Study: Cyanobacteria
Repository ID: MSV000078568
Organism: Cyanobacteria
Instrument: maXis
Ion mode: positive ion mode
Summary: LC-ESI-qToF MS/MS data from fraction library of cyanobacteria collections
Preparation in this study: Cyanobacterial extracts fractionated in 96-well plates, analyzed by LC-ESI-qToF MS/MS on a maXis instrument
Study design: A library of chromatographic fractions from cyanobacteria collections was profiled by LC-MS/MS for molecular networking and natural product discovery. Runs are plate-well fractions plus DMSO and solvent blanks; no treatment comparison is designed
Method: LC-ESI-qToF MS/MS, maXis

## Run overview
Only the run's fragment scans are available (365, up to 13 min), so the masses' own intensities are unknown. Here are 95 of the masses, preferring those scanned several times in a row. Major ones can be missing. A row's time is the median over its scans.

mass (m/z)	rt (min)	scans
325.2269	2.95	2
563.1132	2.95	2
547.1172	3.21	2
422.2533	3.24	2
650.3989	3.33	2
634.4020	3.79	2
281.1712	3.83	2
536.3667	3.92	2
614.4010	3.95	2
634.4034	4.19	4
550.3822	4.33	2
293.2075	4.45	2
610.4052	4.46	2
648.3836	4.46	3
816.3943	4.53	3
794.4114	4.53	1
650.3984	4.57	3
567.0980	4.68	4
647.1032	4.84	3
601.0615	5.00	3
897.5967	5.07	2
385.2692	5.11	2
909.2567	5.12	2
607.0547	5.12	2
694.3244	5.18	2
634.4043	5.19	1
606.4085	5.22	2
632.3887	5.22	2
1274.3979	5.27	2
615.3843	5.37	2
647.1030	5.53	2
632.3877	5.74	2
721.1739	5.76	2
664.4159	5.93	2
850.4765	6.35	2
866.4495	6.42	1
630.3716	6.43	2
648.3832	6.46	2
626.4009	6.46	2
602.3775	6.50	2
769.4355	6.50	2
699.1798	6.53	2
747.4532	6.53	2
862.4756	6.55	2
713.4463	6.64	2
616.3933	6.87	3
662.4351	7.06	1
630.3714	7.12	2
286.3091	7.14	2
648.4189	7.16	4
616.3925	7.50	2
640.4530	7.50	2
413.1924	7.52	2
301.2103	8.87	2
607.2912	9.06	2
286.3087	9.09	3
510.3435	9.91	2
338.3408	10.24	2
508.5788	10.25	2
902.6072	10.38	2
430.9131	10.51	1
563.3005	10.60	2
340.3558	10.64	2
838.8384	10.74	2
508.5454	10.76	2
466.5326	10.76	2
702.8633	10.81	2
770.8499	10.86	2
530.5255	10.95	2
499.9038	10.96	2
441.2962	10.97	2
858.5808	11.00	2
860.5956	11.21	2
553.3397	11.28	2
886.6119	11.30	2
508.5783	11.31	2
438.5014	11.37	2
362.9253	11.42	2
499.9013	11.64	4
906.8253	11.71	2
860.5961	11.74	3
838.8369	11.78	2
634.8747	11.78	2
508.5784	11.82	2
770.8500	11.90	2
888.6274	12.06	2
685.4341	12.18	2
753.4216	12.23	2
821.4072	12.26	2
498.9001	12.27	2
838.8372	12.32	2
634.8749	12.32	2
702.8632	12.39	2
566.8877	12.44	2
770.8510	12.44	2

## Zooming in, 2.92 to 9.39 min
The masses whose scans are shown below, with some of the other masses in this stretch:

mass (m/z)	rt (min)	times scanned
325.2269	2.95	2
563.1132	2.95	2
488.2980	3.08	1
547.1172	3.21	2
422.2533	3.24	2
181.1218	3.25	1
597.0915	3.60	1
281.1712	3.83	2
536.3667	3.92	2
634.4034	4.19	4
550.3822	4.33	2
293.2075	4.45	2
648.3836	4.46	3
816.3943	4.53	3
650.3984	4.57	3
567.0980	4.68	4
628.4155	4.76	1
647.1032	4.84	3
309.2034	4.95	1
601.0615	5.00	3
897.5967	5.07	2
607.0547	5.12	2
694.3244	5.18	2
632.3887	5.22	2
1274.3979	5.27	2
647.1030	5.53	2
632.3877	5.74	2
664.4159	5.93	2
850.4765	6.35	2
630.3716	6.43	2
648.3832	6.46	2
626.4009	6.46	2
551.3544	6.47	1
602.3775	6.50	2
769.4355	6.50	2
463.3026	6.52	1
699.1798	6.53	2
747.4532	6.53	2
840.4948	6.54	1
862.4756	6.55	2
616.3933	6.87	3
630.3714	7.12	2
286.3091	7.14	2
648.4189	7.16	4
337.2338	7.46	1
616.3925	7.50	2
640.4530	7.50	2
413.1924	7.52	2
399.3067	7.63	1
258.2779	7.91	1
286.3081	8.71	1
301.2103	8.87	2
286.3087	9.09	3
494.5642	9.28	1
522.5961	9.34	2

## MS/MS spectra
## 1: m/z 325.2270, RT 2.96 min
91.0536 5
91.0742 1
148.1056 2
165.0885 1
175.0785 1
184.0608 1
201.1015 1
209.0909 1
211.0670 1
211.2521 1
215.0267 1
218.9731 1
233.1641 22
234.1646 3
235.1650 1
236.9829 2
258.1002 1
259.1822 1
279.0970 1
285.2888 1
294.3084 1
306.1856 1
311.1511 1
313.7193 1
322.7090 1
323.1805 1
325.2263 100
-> Best ion formula, uncertain: C21H29N2O+. Confidence 0.90.
Peak assignments: 325.2263 precursor | 259.1822 C16H23N2O+ (loss of C5H6) | 233.1641 C14H21N2O+ (loss of C7H8) | 201.1015 C12H13N2O+ | 91.0536 C7H7+

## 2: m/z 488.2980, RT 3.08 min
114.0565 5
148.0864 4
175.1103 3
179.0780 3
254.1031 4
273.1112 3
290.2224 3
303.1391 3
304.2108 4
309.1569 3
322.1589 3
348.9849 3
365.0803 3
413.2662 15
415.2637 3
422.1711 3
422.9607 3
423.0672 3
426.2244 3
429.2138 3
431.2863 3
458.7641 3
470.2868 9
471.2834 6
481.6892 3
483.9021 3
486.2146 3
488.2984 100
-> Best ion formula, uncertain: C26H43NNaO6+. Confidence 0.69.
Peak assignments: 488.2984 precursor | 470.2868 C26H41NNaO5+ (loss of H2O) | 413.2662 C24H38NaO4+ (loss of C2H5NO2) | 322.1589 C15H25NNaO5+ | 304.2108 C15H30NO5+ | 273.1112 C14H18NaO4+ | 254.1031 C12H16NO5+ | 114.0565 C5H8NO2+

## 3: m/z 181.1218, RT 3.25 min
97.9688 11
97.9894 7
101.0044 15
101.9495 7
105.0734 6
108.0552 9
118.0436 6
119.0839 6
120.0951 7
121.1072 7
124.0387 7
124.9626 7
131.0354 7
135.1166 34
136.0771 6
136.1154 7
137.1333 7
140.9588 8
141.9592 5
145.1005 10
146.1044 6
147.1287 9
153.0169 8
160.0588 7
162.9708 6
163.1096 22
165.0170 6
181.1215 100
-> Best ion formula, uncertain: C11H17O2+.

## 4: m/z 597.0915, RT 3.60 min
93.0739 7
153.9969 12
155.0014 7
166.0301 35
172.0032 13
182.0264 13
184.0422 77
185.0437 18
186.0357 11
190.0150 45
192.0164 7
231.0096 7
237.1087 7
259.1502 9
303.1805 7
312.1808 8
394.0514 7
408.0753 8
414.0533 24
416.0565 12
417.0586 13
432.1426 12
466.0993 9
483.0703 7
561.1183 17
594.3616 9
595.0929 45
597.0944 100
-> Best ion formula, uncertain: C23H31Cl2N2O8S2+. Confidence 0.58.
Peak assignments: 561.1183 C23H30ClN2O8S2+ (loss of HCl) | 184.0422 C8H10NO2S+ | 182.0264 C8H8NO2S+

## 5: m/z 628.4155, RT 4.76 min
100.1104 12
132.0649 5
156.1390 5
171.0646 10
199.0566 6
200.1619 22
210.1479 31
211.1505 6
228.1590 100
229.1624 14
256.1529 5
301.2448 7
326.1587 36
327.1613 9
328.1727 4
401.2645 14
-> Best ion formula, uncertain: C32H58N3O9+. Confidence 0.81.
Peak assignments: 401.2645 C20H37N2O6+ | 301.2448 C16H33N2O3+ | 228.1590 C12H22NO3+ | 210.1479 C12H20NO2+ | 199.0566 C4H11N2O7+ | 171.0646 C8H11O4+ | 156.1390 C9H18NO+ | 132.0649 C5H10NO3+ | 100.1104 C6H14N+

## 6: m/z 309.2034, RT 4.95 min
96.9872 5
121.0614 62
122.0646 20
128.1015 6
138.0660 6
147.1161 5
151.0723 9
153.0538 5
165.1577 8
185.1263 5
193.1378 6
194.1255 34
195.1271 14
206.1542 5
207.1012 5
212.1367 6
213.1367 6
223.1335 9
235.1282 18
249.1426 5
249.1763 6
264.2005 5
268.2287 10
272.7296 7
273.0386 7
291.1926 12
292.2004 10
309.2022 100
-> Ion C16H30NaO4+, likely [M+Na]+ of C16H30O4; structure open. This scan alone may not settle the call. Confidence 0.79.
Peak assignments: 309.2022 precursor | 291.1926 C16H28NaO3+ (loss of H2O) | 235.1282 C12H20NaO3+ (loss of C4H10O) | 207.1012 C10H16NaO3+ | 151.0723 C7H12NaO2+ | 121.0614 C6H10NaO+

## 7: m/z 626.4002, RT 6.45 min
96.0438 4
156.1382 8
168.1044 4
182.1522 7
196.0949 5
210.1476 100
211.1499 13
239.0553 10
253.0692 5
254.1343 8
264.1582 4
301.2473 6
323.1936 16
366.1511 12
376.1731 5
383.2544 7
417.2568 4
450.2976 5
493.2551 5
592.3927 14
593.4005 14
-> Best ion formula, uncertain: C32H56N3O9+. Confidence 0.56.
Peak assignments: 417.2568 C20H37N2O7+ | 383.2544 C20H35N2O5+ | 376.1731 C15H26N3O8+ | 301.2473 C16H33N2O3+ | 254.1343 C8H20N3O6+ | 239.0553 C11H11O6+ | 210.1476 C12H20NO2+ | 182.1522 C11H20NO+ | 156.1382 C9H18NO+ | 96.0438 C5H6NO+
Possible structures for C32H55N3O9 [M+H]+ (probability): Enniatin J2, CCC(C)C1C(=O)OC(C(C)C)C(=O)N(C)C(C)C(=O)OC(C(C)C)C(=O)N(C)C(C(C)C)C(=O)OC(C(C)C)C(=O)N1C: 0.07 | Enniatin J3, CCC(C)C1C(=O)OC(C(C)C)C(=O)N(C)C(C(C)C)C(=O)OC(C(C)C)C(=O)N(C)C(C)C(=O)OC(C(C)C)C(=O)N1C: 0.03 | not listed: 0.90

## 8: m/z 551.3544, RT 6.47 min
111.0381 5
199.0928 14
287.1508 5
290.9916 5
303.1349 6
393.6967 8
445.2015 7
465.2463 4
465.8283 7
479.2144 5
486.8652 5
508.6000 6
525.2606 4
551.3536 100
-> Best ion formula, uncertain: C29H52NaO8+. This ion alone may not settle the call.

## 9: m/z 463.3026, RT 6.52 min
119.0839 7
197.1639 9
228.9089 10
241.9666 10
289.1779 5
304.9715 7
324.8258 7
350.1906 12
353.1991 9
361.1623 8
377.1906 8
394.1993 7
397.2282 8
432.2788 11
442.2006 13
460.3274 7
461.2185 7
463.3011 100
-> Best ion formula, uncertain: C25H44NaO6+. This ion alone may not settle the call.

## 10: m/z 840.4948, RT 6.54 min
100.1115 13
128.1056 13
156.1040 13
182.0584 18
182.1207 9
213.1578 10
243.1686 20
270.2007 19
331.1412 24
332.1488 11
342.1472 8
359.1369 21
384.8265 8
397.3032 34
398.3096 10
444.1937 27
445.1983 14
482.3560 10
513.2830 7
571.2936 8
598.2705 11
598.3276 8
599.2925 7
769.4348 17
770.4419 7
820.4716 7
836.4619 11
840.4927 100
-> [M+H]+ of C45H69N5O8S; probably Apratoxin A, CCC(C)C1C(=O)N2CCCC2C(=O)OC(C(C)(C)C)CC(C)CC(O)C(C)C2=NC(C=C(C)C(=O)NC(Cc3ccc(OC)cc3)C(=O)N(C)C(C)C(=O)N1C)CS2 or a near isomer. Confidence 0.79. Likely class: Peptidomimetics.
Peak assignments: 840.4927 precursor | 770.4419 C42H64N3O8S+ (loss of C3H6N2) | 769.4348 C45H61N4O5S+ | 599.2925 C31H43N4O6S+ | 598.2705 C30H40N5O6S+ | 571.2936 C30H43N4O5S+ | 270.2007 C14H28N3S+ | 243.1686 C12H23N2O3+ | 100.1115 C6H14N+

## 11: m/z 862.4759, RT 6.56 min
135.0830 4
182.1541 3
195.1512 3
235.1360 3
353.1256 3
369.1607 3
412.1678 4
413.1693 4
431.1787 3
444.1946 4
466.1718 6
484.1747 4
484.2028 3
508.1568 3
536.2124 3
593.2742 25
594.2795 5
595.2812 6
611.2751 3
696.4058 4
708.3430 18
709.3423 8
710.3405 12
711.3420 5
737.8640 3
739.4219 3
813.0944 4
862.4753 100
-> Appears at about the same time as scan 10, and the two masses fit one molecule, C45H69N5O8S, as [M+H]+ there and [M+Na]+ here. [M+Na]+ of C45H69N5O8S; probably Apratoxin A, CCC(C)C1C(=O)N2CCCC2C(=O)OC(C(C)(C)C)CC(C)CC(O)C(C)C2=NC(C=C(C)C(=O)NC(Cc3ccc(OC)cc3)C(=O)N(C)C(C)C(=O)N1C)CS2 or a near isomer. Confidence 0.71. Likely class: Peptidomimetics.
Peak assignments: 862.4753 precursor | 709.3423 C37H54N2NaO8S+ | 235.1360 C11H23O3S+ | 195.1512 C11H19N2O+ | 182.1541 C11H20NO+ | 135.0830 C6H15OS+

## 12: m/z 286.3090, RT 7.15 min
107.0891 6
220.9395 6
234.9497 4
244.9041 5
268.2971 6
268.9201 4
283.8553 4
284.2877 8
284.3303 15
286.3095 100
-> Best ion formula, uncertain: C18H40NO+. This scan alone may not settle the call.

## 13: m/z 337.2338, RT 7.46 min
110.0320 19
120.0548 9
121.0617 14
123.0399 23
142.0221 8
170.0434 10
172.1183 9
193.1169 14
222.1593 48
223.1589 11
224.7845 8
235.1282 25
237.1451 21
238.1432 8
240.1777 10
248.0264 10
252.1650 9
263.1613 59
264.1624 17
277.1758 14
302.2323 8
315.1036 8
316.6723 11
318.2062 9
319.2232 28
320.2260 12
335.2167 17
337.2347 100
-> Best ion formula, uncertain: C18H34NaO4+. This scan alone may not settle the call. Confidence 0.66.
Peak assignments: 337.2347 precursor | 319.2232 C18H32NaO3+ (loss of H2O) | 277.1758 C15H26NaO3+ (loss of C3H8O) | 263.1613 C14H24NaO3+ (loss of C4H10O) | 237.1451 C12H22NaO3+ | 235.1282 C12H20NaO3+ | 123.0399 C5H8NaO2+ | 121.0617 C6H10NaO+

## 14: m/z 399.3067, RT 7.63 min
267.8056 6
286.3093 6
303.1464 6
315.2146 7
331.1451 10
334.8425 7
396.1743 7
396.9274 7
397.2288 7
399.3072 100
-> Best ion formula, uncertain: C21H44NaO5+. This ion alone may not settle the call.

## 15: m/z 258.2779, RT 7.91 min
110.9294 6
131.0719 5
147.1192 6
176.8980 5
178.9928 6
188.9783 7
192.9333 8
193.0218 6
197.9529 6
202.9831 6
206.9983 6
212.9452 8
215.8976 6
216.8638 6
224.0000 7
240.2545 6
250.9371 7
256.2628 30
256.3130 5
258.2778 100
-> Best ion formula, uncertain: C16H36NO+. This scan alone may not settle the call.

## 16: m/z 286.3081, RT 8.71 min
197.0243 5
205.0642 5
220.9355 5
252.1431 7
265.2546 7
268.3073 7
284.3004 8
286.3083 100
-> Best ion formula, uncertain: C18H40NO+. This scan alone may not settle the call.

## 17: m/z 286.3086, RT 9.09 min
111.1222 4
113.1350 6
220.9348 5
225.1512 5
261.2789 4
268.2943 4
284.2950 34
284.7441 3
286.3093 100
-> Best ion formula, uncertain: C18H40NO+. This scan alone may not settle the call.

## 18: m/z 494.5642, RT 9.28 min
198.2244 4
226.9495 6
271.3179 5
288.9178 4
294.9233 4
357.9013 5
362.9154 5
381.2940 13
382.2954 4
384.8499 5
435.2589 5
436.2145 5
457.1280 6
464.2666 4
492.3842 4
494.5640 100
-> Best ion formula, uncertain: C34H72N+. This scan alone may not settle the call.

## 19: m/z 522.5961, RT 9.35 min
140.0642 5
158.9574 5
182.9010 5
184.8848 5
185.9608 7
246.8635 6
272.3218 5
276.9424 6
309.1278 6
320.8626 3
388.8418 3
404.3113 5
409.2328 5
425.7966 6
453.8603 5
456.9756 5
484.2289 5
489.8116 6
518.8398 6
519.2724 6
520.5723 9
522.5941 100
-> Best ion formula, uncertain: C36H76N+. This scan alone may not settle the call.

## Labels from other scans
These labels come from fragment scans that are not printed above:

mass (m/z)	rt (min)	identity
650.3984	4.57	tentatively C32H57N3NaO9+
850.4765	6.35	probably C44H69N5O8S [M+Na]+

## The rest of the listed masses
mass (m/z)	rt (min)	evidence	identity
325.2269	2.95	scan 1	tentatively C21H29N2O+
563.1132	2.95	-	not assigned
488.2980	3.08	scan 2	tentatively C26H43NNaO6+
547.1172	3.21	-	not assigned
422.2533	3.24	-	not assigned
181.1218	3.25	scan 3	tentatively C11H17O2+
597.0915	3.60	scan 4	tentatively C23H31Cl2N2O8S2+
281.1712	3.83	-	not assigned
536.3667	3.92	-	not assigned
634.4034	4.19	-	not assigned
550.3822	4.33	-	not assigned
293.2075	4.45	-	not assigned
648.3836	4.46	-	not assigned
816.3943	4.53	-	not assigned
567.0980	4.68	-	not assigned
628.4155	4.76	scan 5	tentatively C32H58N3O9+
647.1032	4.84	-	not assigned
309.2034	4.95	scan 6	probably C16H30O4 [M+Na]+
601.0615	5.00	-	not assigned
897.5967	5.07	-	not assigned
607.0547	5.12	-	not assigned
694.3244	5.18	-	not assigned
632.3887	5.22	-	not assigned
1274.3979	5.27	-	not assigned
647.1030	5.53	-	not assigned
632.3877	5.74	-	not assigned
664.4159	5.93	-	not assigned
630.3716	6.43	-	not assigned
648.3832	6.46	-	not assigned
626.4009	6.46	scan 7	tentatively C32H56N3O9+
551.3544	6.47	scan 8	tentatively C29H52NaO8+
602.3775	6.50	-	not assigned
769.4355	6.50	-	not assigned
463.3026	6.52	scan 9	tentatively C25H44NaO6+
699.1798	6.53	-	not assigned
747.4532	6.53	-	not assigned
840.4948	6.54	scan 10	likely Apratoxin A or an isomer, C45H69N5O8S [M+H]+
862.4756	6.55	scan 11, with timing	probably [M+Na]+ of the molecule that gives 840.4948 (likely Apratoxin A or an isomer)
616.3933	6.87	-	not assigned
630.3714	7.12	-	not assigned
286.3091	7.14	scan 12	tentatively C18H40NO+
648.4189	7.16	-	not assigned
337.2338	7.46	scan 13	tentatively C18H34NaO4+
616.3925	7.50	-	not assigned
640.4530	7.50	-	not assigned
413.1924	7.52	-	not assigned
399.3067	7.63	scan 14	tentatively C21H44NaO5+
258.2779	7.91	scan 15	tentatively C16H36NO+
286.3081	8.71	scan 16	tentatively C18H40NO+
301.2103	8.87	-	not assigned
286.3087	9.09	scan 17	tentatively C18H40NO+
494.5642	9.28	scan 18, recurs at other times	tentatively C34H72N+ (perhaps background, or a peak's tail)
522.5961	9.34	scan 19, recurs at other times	tentatively C36H76N+ (perhaps background, or a peak's tail)

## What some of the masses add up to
- At 6.54 min, 2 masses probably come from one molecule, likely Apratoxin A or an isomer (C45H69N5O8S): 840.4948 [M+H]+ and 862.4756 [M+Na]+.